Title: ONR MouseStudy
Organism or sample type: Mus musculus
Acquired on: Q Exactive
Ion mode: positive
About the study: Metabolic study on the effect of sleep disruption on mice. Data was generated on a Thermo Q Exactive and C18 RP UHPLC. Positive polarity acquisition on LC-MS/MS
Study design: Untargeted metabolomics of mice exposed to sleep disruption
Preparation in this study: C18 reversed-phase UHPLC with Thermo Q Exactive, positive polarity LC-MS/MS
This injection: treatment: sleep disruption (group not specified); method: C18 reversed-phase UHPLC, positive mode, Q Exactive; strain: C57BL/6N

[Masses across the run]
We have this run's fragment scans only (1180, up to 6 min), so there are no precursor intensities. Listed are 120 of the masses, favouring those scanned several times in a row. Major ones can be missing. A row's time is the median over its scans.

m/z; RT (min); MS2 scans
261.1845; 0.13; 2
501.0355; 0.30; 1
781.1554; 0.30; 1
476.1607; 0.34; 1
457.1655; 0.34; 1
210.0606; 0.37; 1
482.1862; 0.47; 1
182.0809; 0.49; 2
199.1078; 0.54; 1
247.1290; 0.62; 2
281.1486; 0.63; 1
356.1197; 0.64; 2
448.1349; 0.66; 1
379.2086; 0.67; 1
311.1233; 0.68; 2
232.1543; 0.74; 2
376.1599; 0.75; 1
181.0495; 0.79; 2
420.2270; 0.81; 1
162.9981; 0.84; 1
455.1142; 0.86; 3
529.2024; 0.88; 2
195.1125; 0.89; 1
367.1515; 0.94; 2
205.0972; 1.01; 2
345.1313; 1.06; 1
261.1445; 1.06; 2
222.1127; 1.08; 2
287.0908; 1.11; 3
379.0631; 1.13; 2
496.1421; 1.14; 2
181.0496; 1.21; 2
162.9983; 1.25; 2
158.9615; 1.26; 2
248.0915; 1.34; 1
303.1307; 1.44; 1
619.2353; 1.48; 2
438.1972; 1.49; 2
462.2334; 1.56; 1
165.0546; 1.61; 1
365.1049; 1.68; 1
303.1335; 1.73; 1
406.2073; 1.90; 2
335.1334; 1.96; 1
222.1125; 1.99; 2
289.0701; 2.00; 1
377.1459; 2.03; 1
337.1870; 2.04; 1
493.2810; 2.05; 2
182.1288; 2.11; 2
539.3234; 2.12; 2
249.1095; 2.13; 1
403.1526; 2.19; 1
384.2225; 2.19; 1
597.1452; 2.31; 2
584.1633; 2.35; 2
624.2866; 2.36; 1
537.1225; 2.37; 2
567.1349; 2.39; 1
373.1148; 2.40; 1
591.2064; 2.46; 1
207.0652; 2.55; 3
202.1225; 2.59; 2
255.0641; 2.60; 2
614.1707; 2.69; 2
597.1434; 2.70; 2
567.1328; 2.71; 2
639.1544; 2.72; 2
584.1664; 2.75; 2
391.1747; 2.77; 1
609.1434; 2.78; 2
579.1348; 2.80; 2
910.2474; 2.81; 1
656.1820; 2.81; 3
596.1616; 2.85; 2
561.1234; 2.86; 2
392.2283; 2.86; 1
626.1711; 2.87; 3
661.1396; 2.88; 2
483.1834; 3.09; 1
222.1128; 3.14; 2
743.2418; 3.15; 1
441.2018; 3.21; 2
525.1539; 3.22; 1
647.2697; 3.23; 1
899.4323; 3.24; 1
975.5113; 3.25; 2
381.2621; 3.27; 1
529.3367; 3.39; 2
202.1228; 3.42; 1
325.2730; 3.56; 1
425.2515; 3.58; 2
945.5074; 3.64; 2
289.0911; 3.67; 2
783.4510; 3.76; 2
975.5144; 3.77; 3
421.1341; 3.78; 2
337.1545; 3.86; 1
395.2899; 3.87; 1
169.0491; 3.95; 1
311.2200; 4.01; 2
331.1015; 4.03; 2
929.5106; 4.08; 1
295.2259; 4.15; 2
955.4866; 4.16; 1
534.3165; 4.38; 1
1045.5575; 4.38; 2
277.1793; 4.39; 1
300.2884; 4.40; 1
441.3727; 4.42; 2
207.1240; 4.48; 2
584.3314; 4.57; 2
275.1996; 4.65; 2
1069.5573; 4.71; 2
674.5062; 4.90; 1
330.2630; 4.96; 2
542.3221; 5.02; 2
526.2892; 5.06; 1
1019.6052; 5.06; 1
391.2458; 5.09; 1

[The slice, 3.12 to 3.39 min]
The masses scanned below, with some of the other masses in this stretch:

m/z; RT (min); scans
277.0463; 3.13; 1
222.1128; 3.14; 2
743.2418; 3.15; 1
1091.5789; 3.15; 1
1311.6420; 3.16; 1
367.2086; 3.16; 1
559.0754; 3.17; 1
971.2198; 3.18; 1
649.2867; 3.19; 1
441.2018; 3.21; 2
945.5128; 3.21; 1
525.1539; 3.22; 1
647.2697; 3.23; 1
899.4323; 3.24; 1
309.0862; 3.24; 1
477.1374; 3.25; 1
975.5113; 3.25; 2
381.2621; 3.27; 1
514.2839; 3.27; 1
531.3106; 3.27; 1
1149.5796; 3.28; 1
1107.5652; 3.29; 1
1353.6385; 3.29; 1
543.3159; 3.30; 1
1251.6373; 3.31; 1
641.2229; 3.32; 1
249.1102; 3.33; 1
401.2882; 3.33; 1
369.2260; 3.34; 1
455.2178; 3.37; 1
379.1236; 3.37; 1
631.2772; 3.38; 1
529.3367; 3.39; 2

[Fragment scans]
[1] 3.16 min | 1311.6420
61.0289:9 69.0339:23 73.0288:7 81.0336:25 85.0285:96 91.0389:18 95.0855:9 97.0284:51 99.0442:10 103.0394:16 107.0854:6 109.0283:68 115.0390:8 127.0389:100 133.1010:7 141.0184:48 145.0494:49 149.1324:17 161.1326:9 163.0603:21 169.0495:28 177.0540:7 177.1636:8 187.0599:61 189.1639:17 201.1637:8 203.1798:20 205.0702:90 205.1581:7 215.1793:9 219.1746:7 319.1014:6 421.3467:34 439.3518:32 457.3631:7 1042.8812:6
Likely formula C33H45N5O9 ([2M+H]+, ion C66H91N10O18+). Another ion of the same compound would help confirm this. Estimated probability 0.72.
Peak assignments: 61.0289 C2H5O2+; 69.0339 C4H5O+; 73.0288 C3H5O2+; 81.0336 C5H5O+; 85.0285 C4H5O2+; 91.0389 C3H7O3+; 95.0855 C7H11+; 97.0284 C5H5O2+; 99.0442 C5H7O2+; 103.0394 C4H7O3+; 107.0854 C8H11+; 109.0283 C6H5O2+; 115.0390 C5H7O3+; 127.0389 C6H7O3+; 133.1010 C10H13+; 141.0184 C6H5O4+; 145.0494 C6H9O4+; 149.1324 C11H17+; 161.1326 C12H17+; 163.0603 C6H11O5+; 169.0495 C8H9O4+; 177.0540 C10H9O3+; 177.1636 C13H21+; 187.0599 C8H11O5+; 189.1639 C14H21+; 201.1637 C15H21+; 203.1798 C15H23+; 205.1581 C14H21O+; 215.1793 C16H23+; 219.1746 C15H23O+; 421.3467 C30H45O+

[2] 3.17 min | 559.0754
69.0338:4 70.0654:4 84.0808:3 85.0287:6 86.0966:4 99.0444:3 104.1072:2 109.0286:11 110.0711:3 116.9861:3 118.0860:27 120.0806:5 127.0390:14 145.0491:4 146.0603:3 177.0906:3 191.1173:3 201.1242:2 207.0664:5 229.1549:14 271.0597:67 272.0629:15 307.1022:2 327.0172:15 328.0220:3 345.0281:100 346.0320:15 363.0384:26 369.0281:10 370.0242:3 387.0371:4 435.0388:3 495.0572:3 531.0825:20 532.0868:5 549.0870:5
Tentative composition C22H23O15S+. Estimated probability 0.52.
Peak assignments: 85.0287 C4H5O2+; 109.0286 C6H5O2+; 127.0390 C6H7O3+; 271.0597 C15H11O5+; 327.0172 C13H11O8S+; 363.0384 C13H15O10S+ loss of C9H8O5; 531.0825 C21H23O14S+ loss of CO

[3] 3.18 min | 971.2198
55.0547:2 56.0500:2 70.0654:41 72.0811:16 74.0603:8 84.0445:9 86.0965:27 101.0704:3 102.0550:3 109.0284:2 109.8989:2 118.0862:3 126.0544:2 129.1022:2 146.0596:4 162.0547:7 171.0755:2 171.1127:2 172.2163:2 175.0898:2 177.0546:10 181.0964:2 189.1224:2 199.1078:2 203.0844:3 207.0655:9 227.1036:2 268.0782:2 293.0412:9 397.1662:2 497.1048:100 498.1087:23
Fragments with one fitting formula: 86.0965 C5H12N+, 84.0445 C4H6NO+, 74.0603 C3H8NO+, 72.0811 C4H10N+, 70.0654 C4H8N+. Commonly read as 86.0965 (leucine or isoleucine immonium), 70.0654 (proline immonium), though other structures fit.

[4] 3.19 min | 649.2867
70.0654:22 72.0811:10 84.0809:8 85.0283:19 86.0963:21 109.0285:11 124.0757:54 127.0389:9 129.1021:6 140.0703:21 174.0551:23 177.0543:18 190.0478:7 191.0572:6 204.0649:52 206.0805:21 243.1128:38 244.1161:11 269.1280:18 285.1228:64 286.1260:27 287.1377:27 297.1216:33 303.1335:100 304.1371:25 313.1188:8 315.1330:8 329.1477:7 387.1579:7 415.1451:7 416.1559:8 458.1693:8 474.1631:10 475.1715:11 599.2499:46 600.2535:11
Fragments with one fitting formula: 109.0285 C6H5O2+, 86.0963 C5H12N+, 85.0283 C4H5O2+, 84.0809 C5H10N+, 72.0811 C4H10N+, 70.0654 C4H8N+. Commonly read as 86.0963 (leucine or isoleucine immonium), 70.0654 (proline immonium), though other structures fit.

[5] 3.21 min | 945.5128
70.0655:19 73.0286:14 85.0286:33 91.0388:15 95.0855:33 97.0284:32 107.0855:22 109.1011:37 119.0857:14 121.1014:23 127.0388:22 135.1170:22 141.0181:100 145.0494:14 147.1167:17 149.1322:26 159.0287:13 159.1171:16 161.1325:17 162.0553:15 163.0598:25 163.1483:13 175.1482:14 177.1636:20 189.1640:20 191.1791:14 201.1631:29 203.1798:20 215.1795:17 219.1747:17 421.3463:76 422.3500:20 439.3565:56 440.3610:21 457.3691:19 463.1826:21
Fragments with one fitting formula: 163.1483 C12H19+, 161.1325 C12H17+, 159.1171 C12H15+, 149.1322 C11H17+, 147.1167 C11H15+, 135.1170 C10H15+, 121.1014 C9H13+, 119.0857 C9H11+, 109.1011 C8H13+, 107.0855 C8H11+, 95.0855 C7H11+, 91.0388 C3H7O3+, 85.0286 C4H5O2+, 73.0286 C3H5O2+, 70.0655 C4H8N+. Commonly read as 70.0655 (proline immonium), though other structures fit.

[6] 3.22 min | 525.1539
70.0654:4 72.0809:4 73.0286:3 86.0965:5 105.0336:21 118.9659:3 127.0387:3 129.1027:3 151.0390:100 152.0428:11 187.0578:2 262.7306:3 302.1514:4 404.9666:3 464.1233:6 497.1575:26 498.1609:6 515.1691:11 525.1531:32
Precursor loses CO to 497.1575. Fragments with one fitting formula: 86.0965 C5H12N+. Tentative formulas, best first: C23H29N2O10S+ 0.25.

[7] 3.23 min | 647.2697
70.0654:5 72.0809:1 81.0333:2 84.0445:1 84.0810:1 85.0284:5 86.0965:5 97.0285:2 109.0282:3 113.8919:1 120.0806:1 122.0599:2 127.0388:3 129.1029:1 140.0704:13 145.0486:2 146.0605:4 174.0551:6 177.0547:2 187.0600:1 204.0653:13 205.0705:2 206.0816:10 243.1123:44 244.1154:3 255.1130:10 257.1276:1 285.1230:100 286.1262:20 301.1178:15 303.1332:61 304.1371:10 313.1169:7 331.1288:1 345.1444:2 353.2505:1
Fragments with one fitting formula: 86.0965 C5H12N+, 85.0284 C4H5O2+, 70.0654 C4H8N+.

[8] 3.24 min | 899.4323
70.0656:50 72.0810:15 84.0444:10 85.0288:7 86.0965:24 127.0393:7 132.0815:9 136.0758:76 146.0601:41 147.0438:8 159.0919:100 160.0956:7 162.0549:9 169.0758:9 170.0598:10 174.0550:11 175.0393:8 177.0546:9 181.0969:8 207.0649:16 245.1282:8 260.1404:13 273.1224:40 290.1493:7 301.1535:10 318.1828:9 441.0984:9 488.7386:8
Tentative composition C46H59N8O11+. Estimated probability 0.55.
Peak assignments: 70.0656 C4H8N+; 72.0810 C4H10N+; 84.0444 C4H6NO+; 85.0288 C4H5O2+; 86.0965 C5H12N+; 127.0393 C6H7O3+; 132.0815 C9H10N+; 136.0758 C8H10NO+; 146.0601 C9H8NO+; 147.0438 C9H7O2+; 159.0919 C10H11N2+; 162.0549 C9H8NO2+; 169.0758 C11H9N2+; 170.0598 C11H8NO+; 174.0550 C10H8NO2+; 175.0393 C10H7O3+; 177.0546 C10H9O3+; 181.0969 C9H13N2O2+; 207.0649 C11H11O4+; 245.1282 C14H17N2O2+; 273.1224 C15H17N2O3+; 290.1493 C15H20N3O3+

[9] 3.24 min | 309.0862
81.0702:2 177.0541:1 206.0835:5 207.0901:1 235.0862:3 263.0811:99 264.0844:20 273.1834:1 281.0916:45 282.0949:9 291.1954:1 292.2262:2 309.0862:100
Likely Flazin, O=C(O)c1cc2c([nH]c3ccccc32)c(-c2ccc(CO)o2)n1 (C17H12N2O4, [M+H]+). Estimated probability 0.75.
Peak assignments: 263.0811 C16H11N2O2+ loss of CH2O2; 281.0916 C16H13N2O3+ loss of CO; 309.0862 C17H13N2O4+ (precursor)
Ranked candidates for C17H12N2O4 [M+H]+: 75% Flazin, O=C(O)c1cc2c([nH]c3ccccc32)c(-c2ccc(CO)o2)n1; 25% something else

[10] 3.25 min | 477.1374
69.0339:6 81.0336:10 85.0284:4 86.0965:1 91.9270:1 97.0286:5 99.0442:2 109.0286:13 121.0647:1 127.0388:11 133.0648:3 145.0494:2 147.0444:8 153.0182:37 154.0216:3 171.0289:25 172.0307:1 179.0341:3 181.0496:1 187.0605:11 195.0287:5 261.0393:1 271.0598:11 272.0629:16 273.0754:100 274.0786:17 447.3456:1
Tentatively CC(=O)OCC1OC(Oc2cc(O)c3c(c2)OC(c2ccc(O)cc2)CC3=O)C(O)C(O)C1O or a related isomer (C23H24O11, [M+H]+). Estimated probability 0.52. Likely class: Flavonoids.
Peak assignments: 69.0339 C4H5O+; 81.0336 C5H5O+; 85.0284 C4H5O2+; 97.0286 C5H5O2+; 109.0286 C6H5O2+; 127.0388 C6H7O3+; 147.0444 C9H7O2+; 153.0182 C7H5O4+; 171.0289 C7H7O5+; 187.0605 C8H11O5+; 195.0287 C9H7O5+; 271.0598 C15H11O5+; 273.0754 C15H13O5+
Ranked candidates for C23H24O11 [M+H]+: 11% CC(=O)OCC1OC(Oc2cc(O)c3c(c2)OC(c2ccc(O)cc2)CC3=O)C(O)C(O)C1O; 89% something else

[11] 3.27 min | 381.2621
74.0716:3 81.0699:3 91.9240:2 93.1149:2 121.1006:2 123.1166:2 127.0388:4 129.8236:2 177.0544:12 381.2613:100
Tentative composition C20H38NaO5+. Another ion of the same compound would help confirm this.

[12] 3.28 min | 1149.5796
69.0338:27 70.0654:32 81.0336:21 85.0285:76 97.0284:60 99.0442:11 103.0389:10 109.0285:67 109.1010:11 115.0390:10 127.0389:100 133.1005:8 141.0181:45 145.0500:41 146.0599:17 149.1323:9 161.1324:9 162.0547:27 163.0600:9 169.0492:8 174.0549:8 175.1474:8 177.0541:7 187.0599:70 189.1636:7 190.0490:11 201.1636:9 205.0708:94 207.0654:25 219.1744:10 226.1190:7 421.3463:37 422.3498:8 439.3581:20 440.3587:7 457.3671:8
Fragments with one fitting formula: 161.1324 C12H17+, 149.1323 C11H17+, 133.1005 C10H13+, 115.0390 C5H7O3+, 109.1010 C8H13+, 109.0285 C6H5O2+, 103.0389 C4H7O3+, 99.0442 C5H7O2+, 97.0284 C5H5O2+, 85.0285 C4H5O2+, 81.0336 C5H5O+, 70.0654 C4H8N+, 69.0338 C4H5O+. Commonly read as 70.0654 (proline immonium), though other structures fit.

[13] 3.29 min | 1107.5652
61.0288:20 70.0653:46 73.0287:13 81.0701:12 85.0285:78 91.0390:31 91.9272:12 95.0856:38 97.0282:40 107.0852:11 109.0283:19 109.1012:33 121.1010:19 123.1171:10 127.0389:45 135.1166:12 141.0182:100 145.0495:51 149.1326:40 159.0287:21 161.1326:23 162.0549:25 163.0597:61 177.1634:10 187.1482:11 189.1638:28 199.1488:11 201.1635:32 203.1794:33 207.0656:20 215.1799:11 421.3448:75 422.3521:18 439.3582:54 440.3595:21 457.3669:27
Fragments with one fitting formula: 161.1326 C12H17+, 149.1326 C11H17+, 135.1166 C10H15+, 123.1171 C9H15+, 121.1010 C9H13+, 109.1012 C8H13+, 107.0852 C8H11+, 95.0856 C7H11+, 91.0390 C3H7O3+, 85.0285 C4H5O2+, 81.0701 C6H9+, 73.0287 C3H5O2+, 70.0653 C4H8N+, 61.0288 C2H5O2+. Commonly read as 70.0653 (proline immonium), though other structures fit.

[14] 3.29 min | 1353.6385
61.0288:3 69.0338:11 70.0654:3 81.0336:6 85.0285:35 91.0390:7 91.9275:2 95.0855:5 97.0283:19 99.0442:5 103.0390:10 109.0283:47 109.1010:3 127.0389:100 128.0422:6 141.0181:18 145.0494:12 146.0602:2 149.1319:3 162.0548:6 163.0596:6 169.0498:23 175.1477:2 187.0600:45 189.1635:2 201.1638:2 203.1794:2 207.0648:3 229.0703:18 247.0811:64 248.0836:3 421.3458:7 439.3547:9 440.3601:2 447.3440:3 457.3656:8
Tentative composition C63H101O31+. Estimated probability 0.78.
Peak assignments: 69.0338 C4H5O+; 81.0336 C5H5O+; 85.0285 C4H5O2+; 91.0390 C3H7O3+; 95.0855 C7H11+; 97.0283 C5H5O2+; 99.0442 C5H7O2+; 103.0390 C4H7O3+; 109.0283 C6H5O2+; 127.0389 C6H7O3+; 141.0181 C6H5O4+; 145.0494 C6H9O4+; 163.0596 C6H11O5+; 169.0498 C8H9O4+; 187.0600 C8H11O5+; 229.0703 C10H13O6+; 247.0811 C10H15O7+; 421.3458 C30H45O+; 439.3547 C30H47O2+; 457.3656 C30H49O3+

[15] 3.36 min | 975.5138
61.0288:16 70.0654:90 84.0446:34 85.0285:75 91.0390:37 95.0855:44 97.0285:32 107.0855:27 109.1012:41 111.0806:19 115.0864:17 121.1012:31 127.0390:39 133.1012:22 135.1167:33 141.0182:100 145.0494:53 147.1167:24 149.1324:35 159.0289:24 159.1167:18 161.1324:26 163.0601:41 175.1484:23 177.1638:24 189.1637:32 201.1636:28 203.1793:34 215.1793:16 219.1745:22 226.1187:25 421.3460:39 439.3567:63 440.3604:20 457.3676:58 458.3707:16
Fragments with one fitting formula: 161.1324 C12H17+, 159.1167 C12H15+, 149.1324 C11H17+, 147.1167 C11H15+, 135.1167 C10H15+, 133.1012 C10H13+, 127.0390 C6H7O3+, 121.1012 C9H13+, 115.0864 C5H11N2O+, 111.0806 C7H11O+, 109.1012 C8H13+, 107.0855 C8H11+, 97.0285 C5H5O2+, 95.0855 C7H11+, 91.0390 C3H7O3+, 85.0285 C4H5O2+, 84.0446 C4H6NO+, 70.0654 C4H8N+, 61.0288 C2H5O2+. Commonly read as 84.0446 (glutamate or glutamine fragment), 70.0654 (proline immonium), though other structures fit.

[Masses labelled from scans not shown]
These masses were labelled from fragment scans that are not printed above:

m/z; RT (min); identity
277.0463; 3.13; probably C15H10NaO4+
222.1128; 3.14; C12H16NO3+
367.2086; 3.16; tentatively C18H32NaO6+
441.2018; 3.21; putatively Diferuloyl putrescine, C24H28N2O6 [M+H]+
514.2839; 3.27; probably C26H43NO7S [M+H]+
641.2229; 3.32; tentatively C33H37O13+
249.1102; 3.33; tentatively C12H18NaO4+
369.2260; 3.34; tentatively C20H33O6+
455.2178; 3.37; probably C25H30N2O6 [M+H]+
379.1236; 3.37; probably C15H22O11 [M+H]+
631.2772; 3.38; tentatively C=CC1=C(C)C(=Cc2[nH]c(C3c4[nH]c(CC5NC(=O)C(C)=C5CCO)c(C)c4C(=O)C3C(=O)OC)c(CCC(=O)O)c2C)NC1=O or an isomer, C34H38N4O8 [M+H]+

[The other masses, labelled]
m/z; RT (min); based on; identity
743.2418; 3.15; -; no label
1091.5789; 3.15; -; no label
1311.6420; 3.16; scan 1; probably C33H45N5O9 [2M+H]+
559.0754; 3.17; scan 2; tentatively C22H23O15S+
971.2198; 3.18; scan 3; no label
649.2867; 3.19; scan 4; no label
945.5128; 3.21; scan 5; no label
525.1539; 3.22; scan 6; no label
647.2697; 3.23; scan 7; no label
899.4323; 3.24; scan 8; tentatively C46H59N8O11+
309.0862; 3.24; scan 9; likely Flazin, C17H12N2O4 [M+H]+
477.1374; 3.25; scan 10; tentatively CC(=O)OCC1OC(Oc2cc(O)c3c(c2)OC(c2ccc(O)cc2)CC3=O)C(O)C(O)C1O or an isomer, C23H24O11 [M+H]+
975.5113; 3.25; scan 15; no label
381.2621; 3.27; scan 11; tentatively C20H38NaO5+
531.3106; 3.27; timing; probably [M+NH4]+ of the molecule that gives 514.2839 (C26H43NO7S)
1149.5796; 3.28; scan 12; no label
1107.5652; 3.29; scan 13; no label
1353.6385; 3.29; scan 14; tentatively C63H101O31+
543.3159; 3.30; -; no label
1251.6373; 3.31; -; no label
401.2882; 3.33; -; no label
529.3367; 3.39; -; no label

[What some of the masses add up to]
- At 3.27 min, 2 masses probably come from one molecule, C26H43NO7S: 514.2839 [M+H]+ and 531.3106 [M+NH4]+.